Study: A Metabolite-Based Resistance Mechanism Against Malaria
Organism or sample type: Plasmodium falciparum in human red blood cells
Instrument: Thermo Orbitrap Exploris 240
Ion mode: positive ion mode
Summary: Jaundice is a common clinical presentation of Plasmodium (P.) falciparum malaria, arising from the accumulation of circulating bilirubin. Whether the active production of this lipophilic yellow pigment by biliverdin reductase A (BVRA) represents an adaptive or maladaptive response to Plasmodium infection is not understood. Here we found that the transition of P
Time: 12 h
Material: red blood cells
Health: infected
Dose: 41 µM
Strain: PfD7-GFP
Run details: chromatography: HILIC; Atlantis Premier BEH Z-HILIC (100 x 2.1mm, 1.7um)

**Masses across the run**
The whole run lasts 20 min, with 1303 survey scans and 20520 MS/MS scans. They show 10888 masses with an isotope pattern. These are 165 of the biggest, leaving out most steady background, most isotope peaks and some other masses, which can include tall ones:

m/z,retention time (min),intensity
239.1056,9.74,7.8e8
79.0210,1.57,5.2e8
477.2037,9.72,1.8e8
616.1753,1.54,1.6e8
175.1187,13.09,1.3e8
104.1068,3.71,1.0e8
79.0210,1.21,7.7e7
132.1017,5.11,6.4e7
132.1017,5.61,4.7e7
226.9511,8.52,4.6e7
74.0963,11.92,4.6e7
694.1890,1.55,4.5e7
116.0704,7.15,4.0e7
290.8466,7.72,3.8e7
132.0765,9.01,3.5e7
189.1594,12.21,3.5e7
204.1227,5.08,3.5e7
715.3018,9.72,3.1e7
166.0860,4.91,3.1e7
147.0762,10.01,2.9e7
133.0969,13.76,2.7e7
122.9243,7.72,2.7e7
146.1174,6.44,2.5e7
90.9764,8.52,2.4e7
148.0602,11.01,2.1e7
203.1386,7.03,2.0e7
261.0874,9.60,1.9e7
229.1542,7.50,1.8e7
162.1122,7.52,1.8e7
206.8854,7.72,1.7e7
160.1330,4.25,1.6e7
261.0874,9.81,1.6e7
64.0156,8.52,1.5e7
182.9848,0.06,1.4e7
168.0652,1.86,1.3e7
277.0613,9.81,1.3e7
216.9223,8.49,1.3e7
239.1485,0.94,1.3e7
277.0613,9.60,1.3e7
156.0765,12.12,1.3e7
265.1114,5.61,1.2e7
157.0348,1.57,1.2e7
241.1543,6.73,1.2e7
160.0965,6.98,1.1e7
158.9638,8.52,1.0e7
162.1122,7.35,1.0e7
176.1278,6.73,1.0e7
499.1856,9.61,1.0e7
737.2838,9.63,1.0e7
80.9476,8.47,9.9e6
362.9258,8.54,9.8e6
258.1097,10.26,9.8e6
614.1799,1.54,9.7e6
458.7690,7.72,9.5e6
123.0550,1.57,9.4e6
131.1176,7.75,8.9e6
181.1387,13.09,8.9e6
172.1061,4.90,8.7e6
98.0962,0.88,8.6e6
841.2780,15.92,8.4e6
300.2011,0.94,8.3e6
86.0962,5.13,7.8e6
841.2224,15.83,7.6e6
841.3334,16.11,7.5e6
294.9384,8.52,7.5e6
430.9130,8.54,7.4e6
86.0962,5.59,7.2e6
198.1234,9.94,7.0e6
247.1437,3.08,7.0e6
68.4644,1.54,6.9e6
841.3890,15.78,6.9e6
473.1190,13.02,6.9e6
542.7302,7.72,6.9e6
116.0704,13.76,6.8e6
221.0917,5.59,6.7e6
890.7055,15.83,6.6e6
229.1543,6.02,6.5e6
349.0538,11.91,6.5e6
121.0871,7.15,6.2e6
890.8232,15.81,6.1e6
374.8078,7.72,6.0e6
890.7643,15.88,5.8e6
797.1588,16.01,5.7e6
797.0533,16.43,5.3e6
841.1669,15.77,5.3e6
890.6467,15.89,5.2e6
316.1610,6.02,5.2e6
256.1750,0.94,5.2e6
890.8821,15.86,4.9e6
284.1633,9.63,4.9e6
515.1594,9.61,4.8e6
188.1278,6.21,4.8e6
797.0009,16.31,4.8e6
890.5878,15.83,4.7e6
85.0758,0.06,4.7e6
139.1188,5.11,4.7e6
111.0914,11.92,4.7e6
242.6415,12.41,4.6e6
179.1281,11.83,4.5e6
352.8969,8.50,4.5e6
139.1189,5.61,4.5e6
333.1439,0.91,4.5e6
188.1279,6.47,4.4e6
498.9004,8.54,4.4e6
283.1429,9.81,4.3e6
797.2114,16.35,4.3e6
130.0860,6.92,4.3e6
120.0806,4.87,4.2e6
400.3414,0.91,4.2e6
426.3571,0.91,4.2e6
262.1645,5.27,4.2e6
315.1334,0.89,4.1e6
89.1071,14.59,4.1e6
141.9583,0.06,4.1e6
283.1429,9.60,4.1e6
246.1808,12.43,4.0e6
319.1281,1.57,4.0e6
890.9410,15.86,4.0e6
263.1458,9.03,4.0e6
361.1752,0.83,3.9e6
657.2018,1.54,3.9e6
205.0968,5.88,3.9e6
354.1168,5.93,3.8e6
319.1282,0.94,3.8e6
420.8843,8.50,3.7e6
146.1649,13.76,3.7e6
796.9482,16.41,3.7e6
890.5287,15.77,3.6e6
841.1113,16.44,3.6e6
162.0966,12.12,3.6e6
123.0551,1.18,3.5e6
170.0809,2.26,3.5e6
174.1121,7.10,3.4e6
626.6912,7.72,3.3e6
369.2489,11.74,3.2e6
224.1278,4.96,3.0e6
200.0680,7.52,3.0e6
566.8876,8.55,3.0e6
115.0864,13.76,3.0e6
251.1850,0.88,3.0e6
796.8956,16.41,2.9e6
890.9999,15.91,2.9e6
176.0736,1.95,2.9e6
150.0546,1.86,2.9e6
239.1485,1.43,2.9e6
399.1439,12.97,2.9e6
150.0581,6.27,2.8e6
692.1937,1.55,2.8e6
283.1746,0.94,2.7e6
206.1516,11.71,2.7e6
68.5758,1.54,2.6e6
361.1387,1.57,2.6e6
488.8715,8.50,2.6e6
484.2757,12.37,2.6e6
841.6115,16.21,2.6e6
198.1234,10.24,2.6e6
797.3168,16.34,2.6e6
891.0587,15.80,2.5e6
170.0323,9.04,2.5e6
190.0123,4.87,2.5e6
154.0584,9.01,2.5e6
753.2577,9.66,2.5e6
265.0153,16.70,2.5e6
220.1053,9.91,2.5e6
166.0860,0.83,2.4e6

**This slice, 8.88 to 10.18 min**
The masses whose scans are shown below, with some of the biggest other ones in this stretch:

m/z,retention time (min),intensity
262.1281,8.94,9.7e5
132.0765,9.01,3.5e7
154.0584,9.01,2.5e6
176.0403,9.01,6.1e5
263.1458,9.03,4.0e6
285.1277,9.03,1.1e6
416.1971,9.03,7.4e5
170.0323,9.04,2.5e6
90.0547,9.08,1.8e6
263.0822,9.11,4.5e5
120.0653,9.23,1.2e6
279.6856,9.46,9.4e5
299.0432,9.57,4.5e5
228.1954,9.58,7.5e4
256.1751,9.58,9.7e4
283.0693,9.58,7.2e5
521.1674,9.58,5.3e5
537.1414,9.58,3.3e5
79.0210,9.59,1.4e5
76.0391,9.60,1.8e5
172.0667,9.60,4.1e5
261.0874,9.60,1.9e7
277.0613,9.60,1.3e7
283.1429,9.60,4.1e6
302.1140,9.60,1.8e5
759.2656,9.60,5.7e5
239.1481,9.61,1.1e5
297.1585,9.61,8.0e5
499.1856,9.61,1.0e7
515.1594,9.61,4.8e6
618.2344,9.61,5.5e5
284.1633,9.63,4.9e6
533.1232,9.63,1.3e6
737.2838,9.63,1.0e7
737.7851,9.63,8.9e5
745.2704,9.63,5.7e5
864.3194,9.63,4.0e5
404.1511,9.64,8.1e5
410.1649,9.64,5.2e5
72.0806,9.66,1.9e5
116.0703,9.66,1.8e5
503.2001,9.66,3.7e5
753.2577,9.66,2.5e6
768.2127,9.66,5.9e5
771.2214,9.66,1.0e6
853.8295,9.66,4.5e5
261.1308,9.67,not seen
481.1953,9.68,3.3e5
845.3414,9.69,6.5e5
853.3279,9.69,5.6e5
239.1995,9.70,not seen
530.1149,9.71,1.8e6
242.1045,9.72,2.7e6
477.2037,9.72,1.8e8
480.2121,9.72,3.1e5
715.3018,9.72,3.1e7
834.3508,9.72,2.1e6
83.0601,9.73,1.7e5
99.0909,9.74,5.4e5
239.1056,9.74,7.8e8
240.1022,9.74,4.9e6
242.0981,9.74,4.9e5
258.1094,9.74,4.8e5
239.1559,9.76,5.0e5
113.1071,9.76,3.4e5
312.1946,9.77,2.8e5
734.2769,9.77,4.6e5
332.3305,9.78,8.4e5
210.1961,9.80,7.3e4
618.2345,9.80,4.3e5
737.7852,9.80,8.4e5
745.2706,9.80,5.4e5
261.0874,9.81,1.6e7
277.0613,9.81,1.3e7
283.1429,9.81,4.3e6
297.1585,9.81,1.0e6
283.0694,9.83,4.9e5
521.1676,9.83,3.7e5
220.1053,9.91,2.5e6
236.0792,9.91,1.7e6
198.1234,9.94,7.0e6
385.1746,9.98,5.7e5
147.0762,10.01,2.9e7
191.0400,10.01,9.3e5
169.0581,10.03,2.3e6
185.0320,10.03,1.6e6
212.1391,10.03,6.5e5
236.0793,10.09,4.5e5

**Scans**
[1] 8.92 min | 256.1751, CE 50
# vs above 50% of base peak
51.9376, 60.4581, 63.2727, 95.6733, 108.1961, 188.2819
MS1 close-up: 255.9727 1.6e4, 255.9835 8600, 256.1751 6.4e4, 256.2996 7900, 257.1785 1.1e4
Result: Best ion formula, uncertain: C10H26NO6+. This ion alone may not settle the call. Some main peaks are unassigned, so the spectrum may be mixed.

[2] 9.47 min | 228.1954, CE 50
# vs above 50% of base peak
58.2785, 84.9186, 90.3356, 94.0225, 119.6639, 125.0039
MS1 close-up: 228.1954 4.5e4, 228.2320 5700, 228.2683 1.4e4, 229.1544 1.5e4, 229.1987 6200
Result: Ion formula C13H26NO2+; adduct and structure open. Some main peaks are unassigned, so the spectrum may be mixed.

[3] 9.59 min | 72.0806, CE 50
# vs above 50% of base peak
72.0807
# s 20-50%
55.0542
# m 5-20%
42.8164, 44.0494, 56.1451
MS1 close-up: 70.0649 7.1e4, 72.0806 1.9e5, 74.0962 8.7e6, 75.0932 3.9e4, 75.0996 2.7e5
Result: C4H10N+; most likely C4H9N as [M+H]+. No structure assigned.
Assigned peaks: m/z 72.0807 precursor | m/z 55.0542 C4H7+ (loss of NH3) | m/z 44.0494 C2H6N+ (loss of C2H4)
Possible structures (probability): Pyrrolidine, C1CCNC1 as [M+H]+: 0.22 | 1-aminobutan-2-ol, CCC(O)CN as [M+H-H2O]+: 0.03 | not listed: 0.75

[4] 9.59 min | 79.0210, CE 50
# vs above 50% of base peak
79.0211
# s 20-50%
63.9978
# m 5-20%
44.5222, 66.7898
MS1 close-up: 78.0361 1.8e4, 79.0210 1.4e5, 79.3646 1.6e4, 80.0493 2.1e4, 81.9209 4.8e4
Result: [M+H]+ of C2H6OS, probably Dimethyl sulfoxide, C[S+](C)[O-]. A better scan would help confirm this.
Possible structures for C2H6OS [M+H]+ (probability): Dimethyl sulfoxide, C[S+](C)[O-]: 0.84 | not listed: 0.16

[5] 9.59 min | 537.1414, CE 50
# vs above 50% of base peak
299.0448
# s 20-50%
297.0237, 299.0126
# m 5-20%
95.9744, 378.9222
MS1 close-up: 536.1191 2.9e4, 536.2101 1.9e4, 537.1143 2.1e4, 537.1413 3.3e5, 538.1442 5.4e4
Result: Best ion formula, uncertain: C16H35KN4NaO8S2+. This ion alone may not settle the call.
Assigned peaks: m/z 299.0448 C5H16N4NaO5S2+ | m/z 299.0126 C6H16KN2O5S2+

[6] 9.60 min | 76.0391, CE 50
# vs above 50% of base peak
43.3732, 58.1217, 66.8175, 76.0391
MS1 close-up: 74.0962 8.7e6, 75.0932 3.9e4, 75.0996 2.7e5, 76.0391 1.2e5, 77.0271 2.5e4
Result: Best ion formula, uncertain: C2H6NO2+. A better scan would help confirm this. Some main peaks are unassigned, so the spectrum may be mixed.

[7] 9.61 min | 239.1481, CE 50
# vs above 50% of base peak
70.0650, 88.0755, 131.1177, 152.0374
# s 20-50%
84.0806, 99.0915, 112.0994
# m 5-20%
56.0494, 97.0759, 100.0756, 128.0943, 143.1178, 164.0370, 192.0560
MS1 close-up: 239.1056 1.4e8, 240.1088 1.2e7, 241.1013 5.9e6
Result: Low-mass fragments fit 143.1178 C7H15N2O+, 131.1177 C6H15N2O+, 100.0756 C5H10NO+, 99.0915 C5H11N2+, 97.0759 C5H9N2+, 88.0755 C4H10NO+, 84.0806 C5H10N+, 70.0650 C4H8N+, 56.0494 C3H6N+. The spectrum may be mixed.

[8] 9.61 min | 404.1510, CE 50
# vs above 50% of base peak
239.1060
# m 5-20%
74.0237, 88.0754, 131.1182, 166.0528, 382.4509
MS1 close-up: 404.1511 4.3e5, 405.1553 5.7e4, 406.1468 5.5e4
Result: Low-mass fragments fit 131.1182 C6H15N2O+, 88.0754 C4H10NO+, 74.0237 C2H4NO2+. Ranked ion formulas (unconfirmed): C15H27N5O4PS+, score 0.09.

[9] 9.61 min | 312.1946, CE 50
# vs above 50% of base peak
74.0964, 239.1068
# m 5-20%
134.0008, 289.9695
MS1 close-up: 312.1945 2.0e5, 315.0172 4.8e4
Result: Best ion formula, uncertain: C20H26NO2+. A better scan would help confirm this.
Assigned peaks: m/z 239.1068 C16H15O2+ (loss of C4H11N) | m/z 74.0964 C4H12N+
Possible structures for C20H25NO2 [M+H]+ (probability): 4-(diethylamino)-2,2-diphenylbutanoic acid, CCN(CC)CCC(C(=O)O)(c1ccccc1)c1ccccc1: 0.12 | not listed: 0.88

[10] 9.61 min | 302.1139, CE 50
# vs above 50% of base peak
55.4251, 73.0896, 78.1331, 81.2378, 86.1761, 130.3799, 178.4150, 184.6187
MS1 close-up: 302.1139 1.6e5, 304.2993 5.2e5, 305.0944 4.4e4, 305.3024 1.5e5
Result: Ion formula C10H21N3NaO4S+; adduct and structure open. This ion alone may not settle the call. Some main peaks are unassigned, so the spectrum may be mixed.

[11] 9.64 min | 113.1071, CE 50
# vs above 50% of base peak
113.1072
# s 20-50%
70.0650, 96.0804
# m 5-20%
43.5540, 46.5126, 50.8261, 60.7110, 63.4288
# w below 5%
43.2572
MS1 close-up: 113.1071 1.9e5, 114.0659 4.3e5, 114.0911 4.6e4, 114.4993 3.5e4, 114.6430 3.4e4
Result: Ion formula C6H13N2+; adduct and structure open.
Assigned peaks: m/z 113.1072 precursor | m/z 96.0804 C6H10N+ (loss of NH3) | m/z 70.0650 C4H8N+ (loss of C2H5N)
Possible structures for C6H12N2 [M+H]+ (probability): 2,4,5-trimethyl-2,3-dihydro-1H-imidazole, CC1=C(C)NC(C)N1: 0.06 | 5,6-dimethyl-1,2,3,6-tetrahydropyrazine, CC1=NCCNC1C: 0.06 | 1,2,3,6,7,8-hexahydro-1,4-diazocine, C1=NCCNCCC1: 0.06 | 1-[(2R)-pyrrolidin-2-yl]ethanimine, CC(=N)C1CCCN1: 0.03 | not listed: 0.79

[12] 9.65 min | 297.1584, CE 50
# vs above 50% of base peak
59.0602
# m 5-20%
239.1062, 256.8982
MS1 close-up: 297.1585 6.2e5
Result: Best ion formula, uncertain: C18H21N2O2+. A better scan would help confirm this.
Assigned peaks: m/z 239.1062 C16H15O2+ (loss of C2H6N2) | m/z 59.0602 C2H7N2+

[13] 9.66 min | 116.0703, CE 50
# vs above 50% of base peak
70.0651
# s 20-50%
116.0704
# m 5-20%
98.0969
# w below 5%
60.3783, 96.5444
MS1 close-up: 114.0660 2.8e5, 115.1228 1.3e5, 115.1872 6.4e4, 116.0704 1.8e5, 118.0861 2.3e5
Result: [M+H]+ of C5H9NO2; probably Proline, O=C(O)C1CCCN1 or a near isomer.
Assigned peaks: m/z 116.0704 precursor | m/z 70.0651 C4H8N+ (loss of CH2O2)
Possible structures for C5H9NO2 [M+H]+ (probability): Proline, O=C(O)C1CCCN1: 0.40 | not listed: 0.60

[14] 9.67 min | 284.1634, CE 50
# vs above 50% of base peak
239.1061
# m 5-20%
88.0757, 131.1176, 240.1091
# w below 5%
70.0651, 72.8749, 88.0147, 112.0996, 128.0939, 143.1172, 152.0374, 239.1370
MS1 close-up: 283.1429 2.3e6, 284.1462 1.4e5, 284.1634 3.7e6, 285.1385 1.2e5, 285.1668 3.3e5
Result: Mass differences fit C2H7N to 239.1061. Ranked ion formulas (unconfirmed): C10H26N3O4S+, score 0.81; C18H22NO2+, score 0.16. Top candidate: [M+H]+ of C10H25N3O4S. Under C10H26N3O4S+: peaks explained: 239.1061 C8H19N2O4S+, 152.0374 C4H10NO3S+, 131.1176 C6H15N2O+, 88.0757 C4H10NO+, 70.0651 C4H8N+.

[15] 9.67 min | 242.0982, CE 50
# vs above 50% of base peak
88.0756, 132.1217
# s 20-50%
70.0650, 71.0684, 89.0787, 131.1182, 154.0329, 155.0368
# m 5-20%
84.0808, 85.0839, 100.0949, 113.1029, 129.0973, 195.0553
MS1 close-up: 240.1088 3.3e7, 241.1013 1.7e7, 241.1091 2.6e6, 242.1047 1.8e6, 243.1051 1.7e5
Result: Low-mass fragments fit 88.0756 C4H10NO+, 84.0808 C5H10N+, 70.0650 C4H8N+. The spectrum may be mixed.

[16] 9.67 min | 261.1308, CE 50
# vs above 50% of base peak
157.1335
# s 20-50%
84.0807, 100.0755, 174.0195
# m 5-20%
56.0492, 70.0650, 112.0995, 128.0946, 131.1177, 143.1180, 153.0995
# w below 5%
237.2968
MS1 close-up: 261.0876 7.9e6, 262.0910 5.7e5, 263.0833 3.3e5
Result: Low-mass fragments fit 157.1335 C8H17N2O+, 143.1180 C7H15N2O+, 131.1177 C6H15N2O+, 100.0755 C5H10NO+, 84.0807 C5H10N+, 70.0650 C4H8N+, 56.0492 C3H6N+.

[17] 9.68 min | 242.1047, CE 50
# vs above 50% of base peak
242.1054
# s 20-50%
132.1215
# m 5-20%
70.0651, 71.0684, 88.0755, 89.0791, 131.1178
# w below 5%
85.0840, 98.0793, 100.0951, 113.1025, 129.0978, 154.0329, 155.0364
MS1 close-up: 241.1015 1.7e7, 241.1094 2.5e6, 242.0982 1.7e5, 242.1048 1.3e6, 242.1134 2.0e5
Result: Low-mass fragments fit 88.0755 C4H10NO+, 70.0651 C4H8N+.

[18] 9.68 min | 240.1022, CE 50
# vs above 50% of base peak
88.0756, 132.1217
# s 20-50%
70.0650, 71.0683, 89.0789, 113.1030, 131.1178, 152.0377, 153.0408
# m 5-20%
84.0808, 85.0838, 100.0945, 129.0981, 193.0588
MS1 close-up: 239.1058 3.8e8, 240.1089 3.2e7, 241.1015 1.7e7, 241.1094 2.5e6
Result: Low-mass fragments fit 131.1178 C6H15N2O+, 88.0756 C4H10NO+, 84.0808 C5H10N+, 70.0650 C4H8N+. The spectrum may be mixed.

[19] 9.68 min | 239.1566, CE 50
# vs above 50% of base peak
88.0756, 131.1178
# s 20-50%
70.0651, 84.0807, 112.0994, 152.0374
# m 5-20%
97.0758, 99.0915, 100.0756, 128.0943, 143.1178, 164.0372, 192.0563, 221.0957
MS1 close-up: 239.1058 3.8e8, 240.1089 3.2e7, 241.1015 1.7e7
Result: Low-mass fragments fit 99.0915 C5H11N2+, 97.0758 C5H9N2+, 84.0807 C5H10N+, 70.0651 C4H8N+. The spectrum may be mixed.

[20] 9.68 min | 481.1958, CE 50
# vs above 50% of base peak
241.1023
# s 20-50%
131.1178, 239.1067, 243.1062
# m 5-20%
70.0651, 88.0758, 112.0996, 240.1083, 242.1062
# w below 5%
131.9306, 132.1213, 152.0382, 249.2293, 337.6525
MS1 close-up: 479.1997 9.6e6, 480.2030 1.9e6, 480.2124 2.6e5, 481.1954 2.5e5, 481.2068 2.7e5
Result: Possibly a dimer of the ion at 241.1023. Low-mass fragments fit 131.1178 C6H15N2O+, 88.0758 C4H10NO+, 70.0651 C4H8N+. The spectrum may be mixed.

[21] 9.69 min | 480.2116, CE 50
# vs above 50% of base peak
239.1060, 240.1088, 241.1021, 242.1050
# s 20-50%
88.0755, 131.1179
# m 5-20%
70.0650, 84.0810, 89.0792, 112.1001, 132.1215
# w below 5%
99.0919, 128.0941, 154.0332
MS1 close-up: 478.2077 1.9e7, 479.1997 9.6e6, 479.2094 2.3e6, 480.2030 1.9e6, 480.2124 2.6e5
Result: Low-mass fragments fit 131.1179 C6H15N2O+, 88.0755 C4H10NO+, 84.0810 C5H10N+, 70.0650 C4H8N+. The spectrum may be mixed.

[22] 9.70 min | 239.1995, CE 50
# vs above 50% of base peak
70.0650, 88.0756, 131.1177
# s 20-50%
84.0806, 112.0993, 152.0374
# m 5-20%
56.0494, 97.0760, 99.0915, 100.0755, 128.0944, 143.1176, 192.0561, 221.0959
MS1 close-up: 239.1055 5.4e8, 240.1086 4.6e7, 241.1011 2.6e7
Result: Unassigned.

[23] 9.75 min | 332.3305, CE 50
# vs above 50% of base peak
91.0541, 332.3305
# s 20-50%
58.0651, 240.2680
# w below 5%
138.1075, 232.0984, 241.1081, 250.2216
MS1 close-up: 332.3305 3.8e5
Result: Ion formula C23H42N+; adduct and structure open.
Assigned peaks: m/z 332.3305 precursor | m/z 240.2680 C16H34N+ (loss of C7H8) | m/z 91.0541 C7H7+ | m/z 58.0651 C3H8N+

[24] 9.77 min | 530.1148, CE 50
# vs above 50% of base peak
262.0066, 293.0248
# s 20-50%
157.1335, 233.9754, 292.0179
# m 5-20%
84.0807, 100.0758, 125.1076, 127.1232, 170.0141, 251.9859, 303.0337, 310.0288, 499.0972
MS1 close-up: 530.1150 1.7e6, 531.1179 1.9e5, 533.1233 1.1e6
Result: Low-mass fragments fit 157.1335 C8H17N2O+, 127.1232 C7H15N2+, 125.1076 C7H13N2+, 100.0758 C5H10NO+, 84.0807 C5H10N+.

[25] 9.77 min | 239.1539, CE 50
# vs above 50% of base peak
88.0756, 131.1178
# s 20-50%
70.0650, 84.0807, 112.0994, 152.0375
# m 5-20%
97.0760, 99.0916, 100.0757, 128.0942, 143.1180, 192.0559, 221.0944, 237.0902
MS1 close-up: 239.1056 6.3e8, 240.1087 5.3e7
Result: Low-mass fragments fit 131.1178 C6H15N2O+, 88.0756 C4H10NO+. The spectrum may be mixed.

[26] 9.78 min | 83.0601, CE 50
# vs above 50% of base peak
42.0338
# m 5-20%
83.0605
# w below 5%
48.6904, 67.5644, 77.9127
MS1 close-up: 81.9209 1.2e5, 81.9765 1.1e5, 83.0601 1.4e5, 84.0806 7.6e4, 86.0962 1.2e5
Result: Ion formula C4H7N2+; adduct and structure open. A better scan would help confirm this.
Assigned peaks: m/z 83.0605 precursor | m/z 42.0338 C2H4N+ (loss of C2H3N)

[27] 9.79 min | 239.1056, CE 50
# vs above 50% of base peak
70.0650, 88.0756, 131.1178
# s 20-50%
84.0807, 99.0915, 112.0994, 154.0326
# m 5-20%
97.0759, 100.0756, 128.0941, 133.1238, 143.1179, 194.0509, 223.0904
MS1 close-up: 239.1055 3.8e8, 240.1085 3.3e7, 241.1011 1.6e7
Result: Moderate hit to 4-(2-Hydroxyethyl)-1-piperazineethanesulfonic acid, O=S(=O)([O-])CCN1CC[NH+](CCO)CC1; C8H18N2O4S as [M+H]+. The formula is firmer than the structure.
Assigned peaks: m/z 143.1179 C7H15N2O+ (loss of CH4O3S) | m/z 131.1178 C6H15N2O+ (loss of C2H4O3S) | m/z 100.0756 C5H10NO+ (loss of C3H9NO3S) | m/z 99.0915 C5H11N2+ (loss of C3H8O4S) | m/z 97.0759 C5H9N2+ | m/z 88.0756 C4H10NO+ (loss of C4H9NO3S) | m/z 84.0807 C5H10N+ (loss of C3H9NO4S) | m/z 70.0650 C4H8N+ (loss of C4H11NO4S)

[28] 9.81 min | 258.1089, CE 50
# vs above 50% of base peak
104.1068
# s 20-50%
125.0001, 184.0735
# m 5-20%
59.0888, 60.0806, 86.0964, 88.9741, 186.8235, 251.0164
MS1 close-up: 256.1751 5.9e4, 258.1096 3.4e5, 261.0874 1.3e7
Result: [M]+, C8H21NO6P, C[N+](C)(C)CCOP(=O)(O)OCC(O)CO, Glycero-3-phosphocholine [level 2].
Assigned peaks: m/z 184.0735 C5H15NO4P+ (loss of C3H6O2) | m/z 125.0001 C2H6O4P+ (loss of C6H15NO2) | m/z 104.1068 C5H14NO+ (loss of C3H7O5P) | m/z 86.0964 C5H12N+ (loss of C3H9O6P) | m/z 60.0806 C3H10N+ (loss of C5H11O6P)

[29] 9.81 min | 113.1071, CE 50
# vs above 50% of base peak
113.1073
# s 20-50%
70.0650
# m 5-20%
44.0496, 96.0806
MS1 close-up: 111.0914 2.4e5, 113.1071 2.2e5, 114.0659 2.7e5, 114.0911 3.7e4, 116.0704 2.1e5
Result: Ion formula C6H13N2+; adduct and structure open.
Assigned peaks: m/z 113.1073 precursor | m/z 96.0806 C6H10N+ (loss of NH3) | m/z 70.0650 C4H8N+ (loss of C2H5N) | m/z 44.0496 C2H6N+ (loss of C4H7N)
Possible structures for C6H12N2 [M+H]+ (probability): 2,4,5-trimethyl-2,3-dihydro-1H-imidazole, CC1=C(C)NC(C)N1: 0.03 | 5,6-dimethyl-1,2,3,6-tetrahydropyrazine, CC1=NCCNC1C: 0.03 | 1,2,3,6,7,8-hexahydro-1,4-diazocine, C1=NCCNCCC1: 0.03 | 1-[(2R)-pyrrolidin-2-yl]ethanimine, CC(=N)C1CCCN1: 0.03 | not listed: 0.88

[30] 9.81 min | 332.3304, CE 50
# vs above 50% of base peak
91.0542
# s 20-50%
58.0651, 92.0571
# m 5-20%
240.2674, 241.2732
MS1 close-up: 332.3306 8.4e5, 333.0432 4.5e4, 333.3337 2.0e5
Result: Benzyl-dimethyl-tetradecylammonium, CCCCCCCCCCCCCC[N+](C)(C)Cc1ccccc1 or a close isomer (C23H42N, [M]+).
Assigned peaks: m/z 240.2674 C16H34N+ (loss of C7H8) | m/z 91.0542 C7H7+ | m/z 58.0651 C3H8N+

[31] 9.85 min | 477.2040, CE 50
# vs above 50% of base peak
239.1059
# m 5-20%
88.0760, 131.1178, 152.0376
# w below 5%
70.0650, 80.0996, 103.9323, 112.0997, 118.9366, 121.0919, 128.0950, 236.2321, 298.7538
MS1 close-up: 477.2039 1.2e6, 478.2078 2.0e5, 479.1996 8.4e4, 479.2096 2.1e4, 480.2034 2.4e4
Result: Elutes with scan 27, and the two masses fit one molecule, C8H18N2O4S, as [M+H]+ there and [2M+H]+ here. That would make the ion C16H37N4O8S2+.
Assigned peaks: m/z 152.0376 C4H10NO3S+ | m/z 131.1178 C6H15N2O+ | m/z 88.0760 C4H10NO+

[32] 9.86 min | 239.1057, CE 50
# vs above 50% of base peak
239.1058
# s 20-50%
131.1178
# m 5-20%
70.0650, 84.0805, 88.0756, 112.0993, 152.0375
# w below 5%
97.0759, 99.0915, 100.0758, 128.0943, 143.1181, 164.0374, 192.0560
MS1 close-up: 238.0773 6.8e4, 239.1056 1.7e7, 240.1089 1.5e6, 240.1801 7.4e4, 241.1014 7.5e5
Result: 4-(2-Hydroxyethyl)-1-piperazineethanesulfonic acid, C8H18N2O4S, [M+H]+, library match (level 2). SMILES O=S(=O)([O-])CCN1CC[NH+](CCO)CC1 Stereochemistry is not determined.
Assigned peaks: m/z 239.1058 precursor | m/z 164.0374 C5H10NO3S+ (loss of C3H9NO) | m/z 152.0375 C4H10NO3S+ (loss of C4H9NO) | m/z 143.1181 C7H15N2O+ (loss of CH4O3S) | m/z 131.1178 C6H15N2O+ (loss of C2H4O3S) | m/z 100.0758 C5H10NO+ (loss of C3H9NO3S) | m/z 99.0915 C5H11N2+ (loss of C3H8O4S) | m/z 97.0759 C5H9N2+ | m/z 88.0756 C4H10NO+ (loss of C4H9NO3S) | m/z 84.0805 C5H10N+ (loss of C3H9NO4S) | m/z 70.0650 C4H8N+ (loss of C4H11NO4S)

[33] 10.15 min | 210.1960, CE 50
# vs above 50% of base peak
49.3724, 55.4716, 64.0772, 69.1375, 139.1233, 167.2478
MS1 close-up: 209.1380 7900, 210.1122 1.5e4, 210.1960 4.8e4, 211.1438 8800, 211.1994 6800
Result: Best ion formula, uncertain: C12H24N3+. Some main peaks are unassigned, so the spectrum may be mixed.

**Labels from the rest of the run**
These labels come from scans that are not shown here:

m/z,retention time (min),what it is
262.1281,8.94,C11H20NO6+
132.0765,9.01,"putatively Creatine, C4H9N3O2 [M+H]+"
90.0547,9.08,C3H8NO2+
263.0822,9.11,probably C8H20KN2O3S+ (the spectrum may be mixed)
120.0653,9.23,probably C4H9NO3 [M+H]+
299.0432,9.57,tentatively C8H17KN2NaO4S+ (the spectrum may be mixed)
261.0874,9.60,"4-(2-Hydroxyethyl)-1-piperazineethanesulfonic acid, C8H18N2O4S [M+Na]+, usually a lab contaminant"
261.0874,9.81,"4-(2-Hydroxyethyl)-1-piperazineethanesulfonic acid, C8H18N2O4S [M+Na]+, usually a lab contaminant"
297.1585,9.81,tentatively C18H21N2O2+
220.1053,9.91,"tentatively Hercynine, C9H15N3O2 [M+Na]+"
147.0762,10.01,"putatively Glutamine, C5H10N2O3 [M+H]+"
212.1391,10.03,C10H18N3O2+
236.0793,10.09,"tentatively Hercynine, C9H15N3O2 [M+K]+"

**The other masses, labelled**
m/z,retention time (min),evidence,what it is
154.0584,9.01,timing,probably [M+Na]+ of the molecule that gives 132.0765 (putatively Creatine)
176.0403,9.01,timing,probably [M+2Na-H]+ of the molecule that gives 132.0765 (putatively Creatine)
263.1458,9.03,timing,probably [2M+H]+ of the molecule that gives 132.0765 (putatively Creatine)
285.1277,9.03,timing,probably [2M+Na]+ of the molecule that gives 132.0765 (putatively Creatine)
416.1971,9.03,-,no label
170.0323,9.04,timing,probably [M+K]+ of the molecule that gives 132.0765 (putatively Creatine)
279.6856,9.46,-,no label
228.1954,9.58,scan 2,probably C13H26NO2+ (the spectrum may be mixed)
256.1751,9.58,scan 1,tentatively C10H26NO6+ (the spectrum may be mixed)
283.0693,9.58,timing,"probably [M+2Na-H]+ of the molecule that gives 261.0874 (C8H18N2O4S), usually a lab contaminant"
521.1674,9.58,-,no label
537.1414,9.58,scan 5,tentatively C16H35KN4NaO8S2+
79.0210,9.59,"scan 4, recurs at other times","likely Dimethyl sulfoxide, C2H6OS [M+H]+, usually a lab contaminant (perhaps background, or a peak's tail)"
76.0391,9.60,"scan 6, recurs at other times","tentatively C2H6NO2+ (the spectrum may be mixed) (perhaps background, or a peak's tail)"
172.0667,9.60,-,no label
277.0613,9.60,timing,"probably [M+K]+ of the molecule that gives 261.0874 (C8H18N2O4S), usually a lab contaminant"
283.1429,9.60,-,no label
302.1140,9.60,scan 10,probably C10H21N3NaO4S+ (the spectrum may be mixed)
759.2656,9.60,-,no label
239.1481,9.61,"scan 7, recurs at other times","no label (perhaps background, or a peak's tail)"
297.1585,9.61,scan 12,tentatively C18H21N2O2+
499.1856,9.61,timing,"probably [2M+Na]+ of the molecule that gives 261.0874 (C8H18N2O4S), usually a lab contaminant"
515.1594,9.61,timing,"probably [2M+K]+ of the molecule that gives 261.0874 (C8H18N2O4S), usually a lab contaminant"
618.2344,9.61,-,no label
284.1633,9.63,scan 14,no label
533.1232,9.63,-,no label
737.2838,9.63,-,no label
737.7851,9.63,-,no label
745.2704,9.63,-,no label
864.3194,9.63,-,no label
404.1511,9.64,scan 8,no label
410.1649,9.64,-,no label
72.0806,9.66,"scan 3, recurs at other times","probably C4H9N [M+H]+ (perhaps background, or a peak's tail)"
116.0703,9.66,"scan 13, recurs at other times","likely Proline or an isomer, C5H9NO2 [M+H]+ (perhaps background, or a peak's tail)"
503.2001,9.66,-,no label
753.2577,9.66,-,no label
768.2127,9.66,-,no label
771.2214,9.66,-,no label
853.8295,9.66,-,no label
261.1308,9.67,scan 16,no label
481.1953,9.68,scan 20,no label
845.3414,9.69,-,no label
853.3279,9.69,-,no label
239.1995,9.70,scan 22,no label
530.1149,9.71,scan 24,no label
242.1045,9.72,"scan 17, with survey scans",probably an isotope peak of 239.1056
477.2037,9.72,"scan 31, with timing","probably [2M+H]+ of the molecule that gives 239.1056 (C8H18N2O4S), usually a lab contaminant"
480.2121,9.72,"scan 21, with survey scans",probably an isotope peak of 477.2037
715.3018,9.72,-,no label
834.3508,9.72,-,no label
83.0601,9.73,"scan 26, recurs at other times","probably C4H7N2+ (perhaps background, or a peak's tail)"
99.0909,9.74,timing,"probably an in-source fragment of the molecule that gives 239.1056 (C8H18N2O4S), usually a lab contaminant"
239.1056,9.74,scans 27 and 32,"putatively 4-(2-Hydroxyethyl)-1-piperazineethanesulfonic acid, C8H18N2O4S [M+H]+, usually a lab contaminant"
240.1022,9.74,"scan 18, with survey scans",probably an isotope peak of 239.1056
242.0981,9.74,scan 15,no label
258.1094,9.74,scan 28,"putatively Glycero-3-phosphocholine, C8H21NO6P [M]+"
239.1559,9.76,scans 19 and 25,no label
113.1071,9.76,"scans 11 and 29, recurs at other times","C6H13N2+ (perhaps background, or a peak's tail)"
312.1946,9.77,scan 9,tentatively C20H26NO2+
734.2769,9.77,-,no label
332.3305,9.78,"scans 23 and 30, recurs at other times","Benzyl-dimethyl-tetradecylammonium or an isomer, C23H42N [M]+, usually a lab contaminant (perhaps background, or a peak's tail)"
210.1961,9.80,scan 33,tentatively C12H24N3+ (the spectrum may be mixed)
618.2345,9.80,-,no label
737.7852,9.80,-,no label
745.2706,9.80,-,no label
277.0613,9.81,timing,"probably [M+K]+ of the molecule that gives 261.0874 (C8H18N2O4S), usually a lab contaminant"
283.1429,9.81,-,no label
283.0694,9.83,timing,"probably [M+2Na-H]+ of the molecule that gives 261.0874 (C8H18N2O4S), usually a lab contaminant"
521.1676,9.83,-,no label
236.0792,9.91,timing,probably [M+K]+ of the molecule that gives 220.1053 (tentatively Hercynine)
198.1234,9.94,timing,probably [M+H]+ of the molecule that gives 220.1053 (tentatively Hercynine)
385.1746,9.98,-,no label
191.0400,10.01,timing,probably [M+2Na-H]+ of the molecule that gives 147.0762 (putatively Glutamine)
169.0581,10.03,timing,probably [M+Na]+ of the molecule that gives 147.0762 (putatively Glutamine)
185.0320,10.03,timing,probably [M+K]+ of the molecule that gives 147.0762 (putatively Glutamine)

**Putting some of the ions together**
- At 9.01 min, 6 masses probably come from one molecule, putatively Creatine (C4H9N3O2): 132.0765 [M+H]+, 154.0584 [M+Na]+, 170.0323 [M+K]+, 176.0403 [M+2Na-H]+, 263.1458 [2M+H]+ and 285.1277 [2M+Na]+.
- At 9.60 min, 5 masses probably come from one molecule, 4-(2-Hydroxyethyl)-1-piperazineethanesulfonic acid (C8H18N2O4S), usually a lab contaminant: 261.0874 [M+Na]+, 277.0613 [M+K]+, 283.0693 [M+2Na-H]+, 499.1856 [2M+Na]+ and 515.1594 [2M+K]+.
- At 9.74 min, 3 masses probably come from one molecule, putatively 4-(2-Hydroxyethyl)-1-piperazineethanesulfonic acid (C8H18N2O4S), usually a lab contaminant: 239.1056 [M+H]+, 477.2037 [2M+H]+ and 99.0909 fragment.
- At 9.81 min, 3 masses probably come from one molecule, 4-(2-Hydroxyethyl)-1-piperazineethanesulfonic acid (C8H18N2O4S), usually a lab contaminant: 261.0874 [M+Na]+, 277.0613 [M+K]+ and 283.0694 [M+2Na-H]+.
- At 9.91 min, 3 masses probably come from one molecule, tentatively Hercynine (C9H15N3O2): 220.1053 [M+Na]+, 198.1234 [M+H]+ and 236.0792 [M+K]+.
- At 10.01 min, 4 masses probably come from one molecule, putatively Glutamine (C5H10N2O3): 147.0762 [M+H]+, 169.0581 [M+Na]+, 185.0320 [M+K]+ and 191.0400 [M+2Na-H]+.